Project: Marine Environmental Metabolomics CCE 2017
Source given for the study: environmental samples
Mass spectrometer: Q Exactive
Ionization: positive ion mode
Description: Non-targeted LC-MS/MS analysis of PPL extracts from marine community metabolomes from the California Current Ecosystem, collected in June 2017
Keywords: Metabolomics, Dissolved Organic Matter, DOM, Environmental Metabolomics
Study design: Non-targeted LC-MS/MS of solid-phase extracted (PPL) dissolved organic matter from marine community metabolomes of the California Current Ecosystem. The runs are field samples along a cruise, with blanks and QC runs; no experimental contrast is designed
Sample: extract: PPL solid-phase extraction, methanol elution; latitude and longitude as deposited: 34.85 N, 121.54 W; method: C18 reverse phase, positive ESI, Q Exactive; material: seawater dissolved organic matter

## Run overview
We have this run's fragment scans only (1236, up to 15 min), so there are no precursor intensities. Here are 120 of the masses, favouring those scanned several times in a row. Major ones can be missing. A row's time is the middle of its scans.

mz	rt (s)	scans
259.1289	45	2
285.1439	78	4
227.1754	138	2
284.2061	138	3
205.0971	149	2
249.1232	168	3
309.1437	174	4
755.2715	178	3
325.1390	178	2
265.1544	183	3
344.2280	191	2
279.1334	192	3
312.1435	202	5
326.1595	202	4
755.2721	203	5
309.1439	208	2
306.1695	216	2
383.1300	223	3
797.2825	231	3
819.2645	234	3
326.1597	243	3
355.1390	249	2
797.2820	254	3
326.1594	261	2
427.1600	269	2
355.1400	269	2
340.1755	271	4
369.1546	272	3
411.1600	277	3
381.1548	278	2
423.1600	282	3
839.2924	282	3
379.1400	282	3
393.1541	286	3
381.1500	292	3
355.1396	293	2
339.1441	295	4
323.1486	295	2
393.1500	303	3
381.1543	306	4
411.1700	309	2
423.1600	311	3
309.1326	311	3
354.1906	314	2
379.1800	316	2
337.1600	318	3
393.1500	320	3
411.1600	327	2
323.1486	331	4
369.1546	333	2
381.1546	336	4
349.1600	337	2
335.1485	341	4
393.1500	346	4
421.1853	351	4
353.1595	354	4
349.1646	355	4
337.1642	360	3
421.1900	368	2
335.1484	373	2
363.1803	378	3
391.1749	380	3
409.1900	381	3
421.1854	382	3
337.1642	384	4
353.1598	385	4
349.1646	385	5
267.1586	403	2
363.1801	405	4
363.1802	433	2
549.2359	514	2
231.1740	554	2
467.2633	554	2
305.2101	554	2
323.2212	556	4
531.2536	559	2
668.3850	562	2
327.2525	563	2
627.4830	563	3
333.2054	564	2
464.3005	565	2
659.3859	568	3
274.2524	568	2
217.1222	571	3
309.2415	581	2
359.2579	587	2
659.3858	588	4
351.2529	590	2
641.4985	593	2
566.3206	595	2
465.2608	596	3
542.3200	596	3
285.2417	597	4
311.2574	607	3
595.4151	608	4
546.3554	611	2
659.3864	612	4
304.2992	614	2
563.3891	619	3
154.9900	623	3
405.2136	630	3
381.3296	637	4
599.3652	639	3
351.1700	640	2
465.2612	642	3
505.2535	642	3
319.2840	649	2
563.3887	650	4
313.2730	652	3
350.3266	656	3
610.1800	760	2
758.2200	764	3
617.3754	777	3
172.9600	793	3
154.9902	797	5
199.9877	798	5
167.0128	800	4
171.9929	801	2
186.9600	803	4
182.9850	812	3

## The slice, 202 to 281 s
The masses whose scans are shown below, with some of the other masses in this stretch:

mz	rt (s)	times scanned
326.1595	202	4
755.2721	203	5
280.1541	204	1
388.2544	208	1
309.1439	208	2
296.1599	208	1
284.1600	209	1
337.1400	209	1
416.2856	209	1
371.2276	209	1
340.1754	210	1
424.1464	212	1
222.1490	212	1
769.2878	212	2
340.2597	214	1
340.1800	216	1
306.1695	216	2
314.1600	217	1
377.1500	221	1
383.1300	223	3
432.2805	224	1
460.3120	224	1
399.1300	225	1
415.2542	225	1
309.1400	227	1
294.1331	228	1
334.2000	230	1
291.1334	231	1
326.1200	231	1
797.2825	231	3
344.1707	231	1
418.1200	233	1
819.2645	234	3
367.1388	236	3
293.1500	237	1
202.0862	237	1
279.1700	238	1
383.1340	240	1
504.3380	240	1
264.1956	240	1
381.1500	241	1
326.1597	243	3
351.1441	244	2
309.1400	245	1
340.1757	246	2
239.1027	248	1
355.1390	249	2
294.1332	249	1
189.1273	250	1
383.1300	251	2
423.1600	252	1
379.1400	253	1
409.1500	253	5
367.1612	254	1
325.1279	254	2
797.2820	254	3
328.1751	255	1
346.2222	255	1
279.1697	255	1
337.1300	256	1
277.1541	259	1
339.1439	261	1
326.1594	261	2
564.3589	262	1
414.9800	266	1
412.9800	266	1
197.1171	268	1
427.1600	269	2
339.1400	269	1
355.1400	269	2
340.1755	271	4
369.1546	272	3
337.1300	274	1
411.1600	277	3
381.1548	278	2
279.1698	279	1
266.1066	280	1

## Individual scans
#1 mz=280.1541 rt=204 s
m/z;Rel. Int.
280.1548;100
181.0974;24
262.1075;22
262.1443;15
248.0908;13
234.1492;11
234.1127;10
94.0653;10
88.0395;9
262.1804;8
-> Best ion formula, uncertain: C15H22NO4+. A better scan would help confirm this.
Peak assignments: 280.1548: C15H22NO4+ (precursor); 262.1443: C15H20NO3+; 234.1492: C14H20NO2+; 234.1127: C13H16NO3+; 94.0653: C6H8N+; 88.0395: C3H6NO2+

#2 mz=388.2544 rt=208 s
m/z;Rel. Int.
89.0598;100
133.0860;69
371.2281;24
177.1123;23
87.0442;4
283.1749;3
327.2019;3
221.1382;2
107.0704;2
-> C16H34O9, seen as [M+NH4]+; assigned to Octaethylene glycol, OCCOCCOCCOCCOCCOCCOCCOCCO. Class: Organooxygen compounds.
Peak assignments: 371.2281: C16H35O9+; 177.1123: C8H17O4+ from *CCOCCOCCOCCO; 133.0860: C6H13O3+ from *CCOCCOCCO; 89.0598: C4H9O2+ from *CCOCCO
Structure candidates for C16H34O9 [M+NH4]+, most likely first: 0.91 Octaethylene glycol, OCCOCCOCCOCCOCCOCCOCCOCCO; 0.09 other

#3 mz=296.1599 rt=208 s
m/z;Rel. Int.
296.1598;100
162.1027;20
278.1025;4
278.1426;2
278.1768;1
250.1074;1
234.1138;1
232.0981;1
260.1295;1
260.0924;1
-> Best ion formula, uncertain: C14H22N3O4+. This ion alone may not settle the call.
Peak assignments: 296.1598: C14H22N3O4+ (precursor); 250.1074: C13H16NO4+; 162.1027: C9H12N3+

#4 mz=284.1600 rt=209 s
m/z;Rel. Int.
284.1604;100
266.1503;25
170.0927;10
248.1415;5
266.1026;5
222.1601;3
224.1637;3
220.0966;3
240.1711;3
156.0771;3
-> Best ion formula, uncertain: C13H22N3O4+.
Peak assignments: 284.1604: C13H22N3O4+ (precursor); 266.1503: C13H20N3O3+; 240.1711: C12H22N3O2+; 222.1601: C12H20N3O+; 220.0966: C12H14NO3+; 170.0927: C7H12N3O2+; 156.0771: C6H10N3O2+

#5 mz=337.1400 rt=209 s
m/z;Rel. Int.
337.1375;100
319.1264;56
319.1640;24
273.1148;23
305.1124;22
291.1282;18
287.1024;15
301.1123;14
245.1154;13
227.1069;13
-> No confident formula. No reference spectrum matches.

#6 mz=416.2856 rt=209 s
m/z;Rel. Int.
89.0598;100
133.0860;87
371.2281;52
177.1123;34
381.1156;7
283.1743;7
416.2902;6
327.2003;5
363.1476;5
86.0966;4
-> C18H42NO9+; most likely C18H38O9 as [M+NH4]+. No structure assigned. Class: Organooxygen compounds.
Peak assignments: 416.2902: C18H42NO9+ (precursor); 371.2281: C16H35O9+; 327.2003: C14H31O8+; 283.1743: C12H27O7+; 177.1123: C8H17O4+; 133.0860: C6H13O3+; 89.0598: C4H9O2+
Structure candidates for C18H38O9 [M+NH4]+, most likely first: 0.41 3,6,9,12,15,18,21,24-octaoxahexacosan-1-ol, CCOCCOCCOCCOCCOCCOCCOCCOCCO; 0.59 other

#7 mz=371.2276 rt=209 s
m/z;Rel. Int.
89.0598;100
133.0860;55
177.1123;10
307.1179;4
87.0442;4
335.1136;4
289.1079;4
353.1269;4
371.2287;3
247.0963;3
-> Elutes with scan 2, and the two masses fit one molecule, C16H34O9, as [M+NH4]+ there and [M+H]+ here. Tentatively Octaethylene glycol, OCCOCCOCCOCCOCCOCCOCCOCCO (C16H34O9, [M+H]+).
Peak assignments: 371.2287: C16H35O9+ (precursor); 177.1123: C8H17O4+; 133.0860: C6H13O3+; 89.0598: C4H9O2+; 87.0442: C4H7O2+
Structure candidates for C16H34O9 [M+H]+, most likely first: 0.64 Octaethylene glycol, OCCOCCOCCOCCOCCOCCOCCOCCO; 0.36 other

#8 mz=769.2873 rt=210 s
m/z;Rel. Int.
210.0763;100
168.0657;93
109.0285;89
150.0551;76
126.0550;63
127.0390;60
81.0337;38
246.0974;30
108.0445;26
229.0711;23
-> By mass alone: 168.0657 C8H10NO3+, 127.0390 C6H7O3+, 126.0550 C6H8NO2+, 109.0285 C6H5O2+, 108.0445 C6H6NO+, 81.0337 C5H5O+. No confident formula. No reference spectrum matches.

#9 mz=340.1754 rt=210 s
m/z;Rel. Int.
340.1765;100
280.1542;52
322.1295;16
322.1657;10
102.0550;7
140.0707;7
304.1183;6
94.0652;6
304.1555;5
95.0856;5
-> Best ion formula, uncertain: C17H26NO6+.
Peak assignments: 340.1765: C17H26NO6+ (precursor); 322.1657: C17H24NO5+; 304.1555: C17H22NO4+; 280.1542: C15H22NO4+; 140.0707: C7H10NO2+; 102.0550: C4H8NO2+; 95.0856: C7H11+; 94.0652: C6H8N+

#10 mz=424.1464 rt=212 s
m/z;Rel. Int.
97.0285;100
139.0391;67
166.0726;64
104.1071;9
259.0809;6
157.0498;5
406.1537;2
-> By mass alone: 139.0391 C7H7O3+, 104.1071 C5H14NO+, 97.0285 C5H5O2+. No confident formula. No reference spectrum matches.

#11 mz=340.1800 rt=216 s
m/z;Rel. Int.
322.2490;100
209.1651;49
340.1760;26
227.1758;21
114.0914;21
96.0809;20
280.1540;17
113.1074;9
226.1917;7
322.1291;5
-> By mass alone: 114.0914 C6H12NO+, 113.1074 C6H13N2+, 96.0809 C6H10N+. No confident formula. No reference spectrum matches.

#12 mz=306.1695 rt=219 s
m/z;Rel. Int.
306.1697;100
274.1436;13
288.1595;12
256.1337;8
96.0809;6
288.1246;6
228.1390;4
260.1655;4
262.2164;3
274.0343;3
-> C17H24NO4+; most likely C17H23NO4 as [M+H]+. No structure assigned.
Peak assignments: 306.1697: C17H24NO4+ (precursor); 288.1595: C17H22NO3+; 274.1436: C16H20NO3+; 260.1655: C16H22NO2+; 256.1337: C16H18NO2+; 228.1390: C15H18NO+; 96.0809: C6H10N+
Structure candidates for C17H23NO4 [M+H]+, most likely first: 0.20 COC1CC=C2CCN3CCCC4(O)COC(=O)C=C4C23C1; 0.06 COC1CC=C2CCN3CCCC4(CO)OC(=O)C=C4C23C1; 0.04 CCC1=CC2CC3(OC(=O)C=C13)C1CCC(C(OC)OC)N21; 0.03 COC(=O)CCC1CC2=CC(=O)OC23CC1N1CCCCC13 (in silico); 0.67 other

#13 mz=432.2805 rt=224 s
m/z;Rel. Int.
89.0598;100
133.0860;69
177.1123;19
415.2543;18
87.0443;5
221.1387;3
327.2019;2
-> [M+NH4]+ of C18H38O10, probably Nonaethylene glycol, OCCOCCOCCOCCOCCOCCOCCOCCOCCO. Class: Organooxygen compounds.
Peak assignments: 415.2543: C18H39O10+; 177.1123: C8H17O4+ from *CCOCCOCCOCCO; 133.0860: C6H13O3+ from *CCOCCOCCO; 89.0598: C4H9O2+ from *CCOCCO; 87.0443: C4H7O2+
Structure candidates for C18H38O10 [M+NH4]+, most likely first: 0.88 Nonaethylene glycol, OCCOCCOCCOCCOCCOCCOCCOCCOCCO; 0.12 other

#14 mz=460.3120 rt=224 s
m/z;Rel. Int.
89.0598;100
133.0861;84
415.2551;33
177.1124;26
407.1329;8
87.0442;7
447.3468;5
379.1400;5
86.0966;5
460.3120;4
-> Tentatively PEG-10EO, CCOCCOCCOCCOCCOCCOCCOCCOCCOCCO (C20H42O10, [M+NH4]+). Class: Organooxygen compounds.
Peak assignments: 460.3120: C20H46NO10+ (precursor); 415.2551: C18H39O10+; 177.1124: C8H17O4+; 133.0861: C6H13O3+; 89.0598: C4H9O2+; 87.0442: C4H7O2+
Structure candidates for C20H42O10 [M+NH4]+, most likely first: 0.52 PEG-10EO, CCOCCOCCOCCOCCOCCOCCOCCOCCOCCO; 0.48 other

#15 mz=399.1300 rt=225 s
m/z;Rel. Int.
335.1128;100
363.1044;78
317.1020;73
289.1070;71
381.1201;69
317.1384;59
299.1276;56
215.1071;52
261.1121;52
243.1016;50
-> Probably not a sample metabolite as such: calcium adduct ion, CaC15H28O8Na+.

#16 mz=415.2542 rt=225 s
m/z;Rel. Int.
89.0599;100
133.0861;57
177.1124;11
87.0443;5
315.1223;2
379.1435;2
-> Elutes with scan 13, and the two masses fit one molecule, C18H38O10, as [M+NH4]+ there and [M+H]+ here. C18H38O10, seen as [M+H]+; assigned to Nonaethylene glycol, OCCOCCOCCOCCOCCOCCOCCOCCOCCO. Class: Organooxygen compounds.
Peak assignments: 177.1124: C8H17O4+ from *CCOCCOCCOCCO; 133.0861: C6H13O3+ from *CCOCCOCCO; 89.0599: C4H9O2+ from *CCOCCO; 87.0443: C4H7O2+
Structure candidates for C18H38O10 [M+H]+, most likely first: 0.92 Nonaethylene glycol, OCCOCCOCCOCCOCCOCCOCCOCCOCCO; 0.08 other

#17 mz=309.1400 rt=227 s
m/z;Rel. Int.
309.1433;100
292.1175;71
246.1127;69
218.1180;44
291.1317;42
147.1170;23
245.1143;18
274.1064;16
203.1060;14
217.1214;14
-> No confident formula. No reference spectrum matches.

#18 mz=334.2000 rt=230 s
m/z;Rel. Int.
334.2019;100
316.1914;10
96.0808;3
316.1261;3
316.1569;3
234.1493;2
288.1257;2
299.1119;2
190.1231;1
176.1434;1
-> C19H28NO4+; most likely C19H27NO4 as [M+H]+. No structure assigned.
Peak assignments: 334.2019: C19H28NO4+ (precursor); 316.1914: C19H26NO3+; 234.1493: C14H20NO2+; 190.1231: C12H16NO+; 176.1434: C12H18N+; 96.0808: C6H10N+

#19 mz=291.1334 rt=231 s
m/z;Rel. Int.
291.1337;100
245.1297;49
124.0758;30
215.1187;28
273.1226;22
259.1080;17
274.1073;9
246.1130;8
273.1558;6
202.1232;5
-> Ion formula C15H19N2O4+; adduct and structure open.
Peak assignments: 291.1337: C15H19N2O4+ (precursor); 274.1073: C15H16NO4+; 273.1226: C15H17N2O3+; 259.1080: C14H15N2O3+; 246.1130: C14H16NO3+; 215.1187: C13H15N2O+; 202.1232: C13H16NO+; 124.0758: C7H10NO+

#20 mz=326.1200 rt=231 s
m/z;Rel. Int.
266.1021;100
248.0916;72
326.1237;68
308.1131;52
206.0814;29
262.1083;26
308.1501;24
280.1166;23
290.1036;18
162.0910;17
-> No confident formula. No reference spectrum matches.

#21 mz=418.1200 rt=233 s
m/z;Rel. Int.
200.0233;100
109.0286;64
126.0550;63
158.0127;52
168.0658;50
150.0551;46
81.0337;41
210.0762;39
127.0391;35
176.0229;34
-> By mass alone: 168.0658 C8H10NO3+, 127.0391 C6H7O3+, 126.0550 C6H8NO2+, 109.0286 C6H5O2+, 81.0337 C5H5O+. No confident formula. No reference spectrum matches.

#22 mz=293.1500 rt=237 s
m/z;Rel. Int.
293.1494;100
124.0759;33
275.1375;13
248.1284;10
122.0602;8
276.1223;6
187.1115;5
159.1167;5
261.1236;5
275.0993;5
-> C15H21N2O4+; most likely C15H20N2O4 as [M+H]+. No structure assigned.
Peak assignments: 293.1494: C15H21N2O4+ (precursor); 276.1223: C15H18NO4+; 261.1236: C14H17N2O3+; 248.1284: C14H18NO3+; 187.1115: C13H15O+; 159.1167: C12H15+; 124.0759: C7H10NO+; 122.0602: C7H8NO+

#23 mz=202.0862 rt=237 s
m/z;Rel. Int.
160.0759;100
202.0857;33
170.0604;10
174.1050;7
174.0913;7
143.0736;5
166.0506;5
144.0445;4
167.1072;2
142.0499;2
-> Ion formula C12H12NO2+; adduct and structure open. Class: Indoles and derivatives.
Peak assignments: 202.0857: C12H12NO2+ (precursor); 174.0913: C11H12NO+; 170.0604: C11H8NO+; 160.0759: C10H10NO+; 144.0445: C9H6NO+

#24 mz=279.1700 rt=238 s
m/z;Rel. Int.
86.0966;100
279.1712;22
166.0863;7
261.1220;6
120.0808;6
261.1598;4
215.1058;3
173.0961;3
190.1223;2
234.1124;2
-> Tentatively H-Leu-Phe-OH, CC(C)CC(N)C(=O)NC(Cc1ccccc1)C(=O)O or a related isomer (C15H22N2O3, [M+H]+). Class: Carboxylic acids and derivatives.
Peak assignments: 279.1712: C15H23N2O3+ (precursor); 261.1598: C15H21N2O2+; 166.0863: C9H12NO2+; 120.0808: C8H10N+; 86.0966: C5H12N+
Structure candidates for C15H22N2O3 [M+H]+, most likely first: 0.27 H-Leu-Phe-OH, CC(C)CC(N)C(=O)NC(Cc1ccccc1)C(=O)O; 0.07 H-Ile-Phe, CCC(C)C(N)C(=O)NC(Cc1ccccc1)C(=O)O; 0.66 other

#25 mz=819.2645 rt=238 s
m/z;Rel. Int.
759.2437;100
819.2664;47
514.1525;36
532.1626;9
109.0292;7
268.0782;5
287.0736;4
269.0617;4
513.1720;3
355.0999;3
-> Mass differences fit C2H4O2 to 759.2437. By mass alone: 109.0292 C6H5O2+. No confident formula. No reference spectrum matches.

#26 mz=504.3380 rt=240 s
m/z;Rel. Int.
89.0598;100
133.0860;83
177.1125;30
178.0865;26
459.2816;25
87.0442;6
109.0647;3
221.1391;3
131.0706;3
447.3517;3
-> Ion formula C22H50NO11+; adduct and structure open. Class: Organooxygen compounds.
Peak assignments: 459.2816: C20H43O11+; 178.0865: C10H12NO2+; 177.1125: C8H17O4+; 133.0860: C6H13O3+; 89.0598: C4H9O2+; 87.0442: C4H7O2+

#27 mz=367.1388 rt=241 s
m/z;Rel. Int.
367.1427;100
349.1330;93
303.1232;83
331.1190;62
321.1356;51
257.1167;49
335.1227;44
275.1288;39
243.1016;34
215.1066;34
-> Mass differences fit 2 H2O to 331.1190, CH2O2 + H2O to 303.1232. No confident formula. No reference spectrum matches.

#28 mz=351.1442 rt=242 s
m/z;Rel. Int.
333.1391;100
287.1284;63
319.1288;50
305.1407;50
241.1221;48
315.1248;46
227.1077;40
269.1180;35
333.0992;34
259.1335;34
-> Mass differences fit CH2O2 + H2O to 287.1284. No confident formula. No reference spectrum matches.

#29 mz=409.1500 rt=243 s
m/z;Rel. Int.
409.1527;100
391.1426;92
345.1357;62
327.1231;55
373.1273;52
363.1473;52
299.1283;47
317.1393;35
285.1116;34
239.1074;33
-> No confident formula. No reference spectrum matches.

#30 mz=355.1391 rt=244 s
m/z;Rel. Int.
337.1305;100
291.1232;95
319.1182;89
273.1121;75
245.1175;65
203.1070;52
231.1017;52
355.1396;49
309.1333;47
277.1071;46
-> C17H23O8+; most likely C17H22O8 as [M+H]+. No structure assigned.
Peak assignments: 355.1396: C17H23O8+ (precursor); 319.1182: C17H19O6+; 309.1333: C16H21O6+; 291.1232: C16H19O5+; 277.1071: C15H17O5+; 273.1121: C16H17O4+; 245.1175: C15H17O3+; 231.1017: C14H15O3+; 203.1070: C13H15O2+

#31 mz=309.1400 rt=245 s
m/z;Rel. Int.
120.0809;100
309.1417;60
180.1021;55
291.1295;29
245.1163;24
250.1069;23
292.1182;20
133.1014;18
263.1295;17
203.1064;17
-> Mass differences fit H2O to 291.1295. By mass alone: 120.0809 C8H10N+. Often a marker: 120.0809 (phenylalanine immonium); isomers are possible. No confident formula. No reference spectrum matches.

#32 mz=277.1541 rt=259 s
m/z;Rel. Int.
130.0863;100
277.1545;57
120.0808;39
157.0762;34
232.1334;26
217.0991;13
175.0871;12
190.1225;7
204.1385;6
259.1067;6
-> Best ion formula, uncertain: C15H21N2O3+.
Peak assignments: 277.1545: C15H21N2O3+ (precursor); 232.1334: C14H18NO2+; 204.1385: C13H18NO+; 190.1225: C12H16NO+; 175.0871: C10H11N2O+; 157.0762: C10H9N2+; 130.0863: C6H12NO2+; 120.0808: C8H10N+

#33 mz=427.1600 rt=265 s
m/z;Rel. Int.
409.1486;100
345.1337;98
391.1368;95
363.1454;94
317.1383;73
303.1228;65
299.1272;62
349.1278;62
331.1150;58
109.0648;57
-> C20H27O10+; most likely C20H26O10 as [M+H]+. No structure assigned.
Peak assignments: 409.1486: C20H25O9+; 363.1454: C19H23O7+; 349.1278: C18H21O7+; 345.1337: C19H21O6+; 317.1383: C18H21O5+; 303.1228: C17H19O5+; 299.1272: C18H19O4+; 109.0648: C7H9O+

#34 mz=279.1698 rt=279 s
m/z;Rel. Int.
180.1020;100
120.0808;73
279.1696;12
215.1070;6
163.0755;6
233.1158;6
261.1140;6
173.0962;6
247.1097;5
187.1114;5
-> C15H23N2O3+; most likely C15H22N2O3 as [M+H]+. No structure assigned. Class: Carboxylic acids and derivatives.
Peak assignments: 279.1696: C15H23N2O3+ (precursor); 215.1070: C14H15O2+; 187.1114: C13H15O+; 180.1020: C10H14NO2+; 173.0962: C12H13O+; 163.0755: C10H11O2+; 120.0808: C8H10N+

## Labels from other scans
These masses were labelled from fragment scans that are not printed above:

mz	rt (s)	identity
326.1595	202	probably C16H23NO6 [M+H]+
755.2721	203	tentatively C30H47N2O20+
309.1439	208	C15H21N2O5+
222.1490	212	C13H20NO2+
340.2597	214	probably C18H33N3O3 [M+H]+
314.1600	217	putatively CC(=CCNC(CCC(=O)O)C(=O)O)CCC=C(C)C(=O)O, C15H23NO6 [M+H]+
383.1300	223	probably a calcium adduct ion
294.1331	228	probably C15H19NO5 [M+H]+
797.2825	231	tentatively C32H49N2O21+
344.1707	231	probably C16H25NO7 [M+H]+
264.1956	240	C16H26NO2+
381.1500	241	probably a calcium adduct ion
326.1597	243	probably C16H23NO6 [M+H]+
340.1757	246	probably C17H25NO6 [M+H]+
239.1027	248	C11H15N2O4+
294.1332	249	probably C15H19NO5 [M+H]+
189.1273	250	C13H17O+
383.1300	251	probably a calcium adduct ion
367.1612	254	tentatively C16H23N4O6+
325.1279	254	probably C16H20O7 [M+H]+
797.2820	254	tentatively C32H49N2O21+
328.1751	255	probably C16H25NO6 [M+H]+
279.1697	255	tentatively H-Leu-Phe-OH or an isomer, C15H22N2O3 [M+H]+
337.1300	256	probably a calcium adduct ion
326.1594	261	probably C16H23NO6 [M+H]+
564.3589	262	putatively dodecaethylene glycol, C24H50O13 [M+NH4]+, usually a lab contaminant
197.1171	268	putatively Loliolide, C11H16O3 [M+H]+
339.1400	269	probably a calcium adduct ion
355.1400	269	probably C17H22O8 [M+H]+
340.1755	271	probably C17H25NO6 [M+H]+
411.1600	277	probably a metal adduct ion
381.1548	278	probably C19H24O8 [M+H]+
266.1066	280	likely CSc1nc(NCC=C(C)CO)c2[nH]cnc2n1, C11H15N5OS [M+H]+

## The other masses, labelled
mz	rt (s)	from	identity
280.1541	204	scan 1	tentatively C15H22NO4+
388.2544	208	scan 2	Octaethylene glycol, C16H34O9 [M+NH4]+, usually a lab contaminant
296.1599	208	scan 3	tentatively C14H22N3O4+
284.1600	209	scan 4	tentatively C13H22N3O4+
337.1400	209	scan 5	not assigned
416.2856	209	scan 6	probably C18H38O9 [M+NH4]+, in a PEG-type series, so probably a contaminant
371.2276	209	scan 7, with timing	probably [M+H]+ of the molecule that gives 388.2544 (Octaethylene glycol), usually a lab contaminant
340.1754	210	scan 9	tentatively C17H26NO6+
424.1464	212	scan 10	not assigned
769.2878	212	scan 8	not assigned
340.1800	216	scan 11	not assigned
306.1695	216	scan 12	probably C17H23NO4 [M+H]+
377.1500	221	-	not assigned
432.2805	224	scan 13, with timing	probably [M+NH4]+ of the molecule that gives 415.2542 (Nonaethylene glycol), usually a lab contaminant
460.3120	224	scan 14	tentatively PEG-10EO, C20H42O10 [M+NH4]+, usually a lab contaminant
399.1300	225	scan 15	probably a calcium adduct ion
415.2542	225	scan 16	Nonaethylene glycol, C18H38O10 [M+H]+, usually a lab contaminant
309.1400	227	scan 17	not assigned
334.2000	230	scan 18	probably C19H27NO4 [M+H]+
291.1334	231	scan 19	C15H19N2O4+
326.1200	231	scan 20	not assigned
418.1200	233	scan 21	not assigned
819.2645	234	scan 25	not assigned
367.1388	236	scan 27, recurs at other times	not assigned (perhaps background, or a peak's tail)
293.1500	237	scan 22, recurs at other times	probably C15H20N2O4 [M+H]+ (perhaps background, or a peak's tail)
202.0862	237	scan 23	C12H12NO2+
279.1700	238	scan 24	tentatively H-Leu-Phe-OH or an isomer, C15H22N2O3 [M+H]+
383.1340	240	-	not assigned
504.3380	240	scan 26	C22H50NO11+, in a PEG-type series, so probably a contaminant
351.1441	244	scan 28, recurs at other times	not assigned (perhaps background, or a peak's tail)
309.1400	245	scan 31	not assigned
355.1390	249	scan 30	probably C17H22O8 [M+H]+
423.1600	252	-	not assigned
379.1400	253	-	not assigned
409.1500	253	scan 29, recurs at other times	not assigned (perhaps background, or a peak's tail)
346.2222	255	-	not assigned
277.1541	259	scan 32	tentatively C15H21N2O3+
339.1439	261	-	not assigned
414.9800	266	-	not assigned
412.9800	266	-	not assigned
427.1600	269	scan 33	probably C20H26O10 [M+H]+
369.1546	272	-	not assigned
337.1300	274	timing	probably [M+H-H2O]+ of the molecule that gives 355.1400 (C17H22O8)
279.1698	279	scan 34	probably C15H22N2O3 [M+H]+

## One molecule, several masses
- At 208 s, 2 masses probably come from one molecule, Octaethylene glycol (C16H34O9), usually a lab contaminant: 388.2544 [M+NH4]+ and 371.2276 [M+H]+.
- At 225 s, 2 masses probably come from one molecule, Nonaethylene glycol (C18H38O10), usually a lab contaminant: 415.2542 [M+H]+ and 432.2805 [M+NH4]+.
- At 269 s, 2 masses probably come from one molecule, C17H22O8: 355.1400 [M+H]+ and 337.1300 [M+H-H2O]+.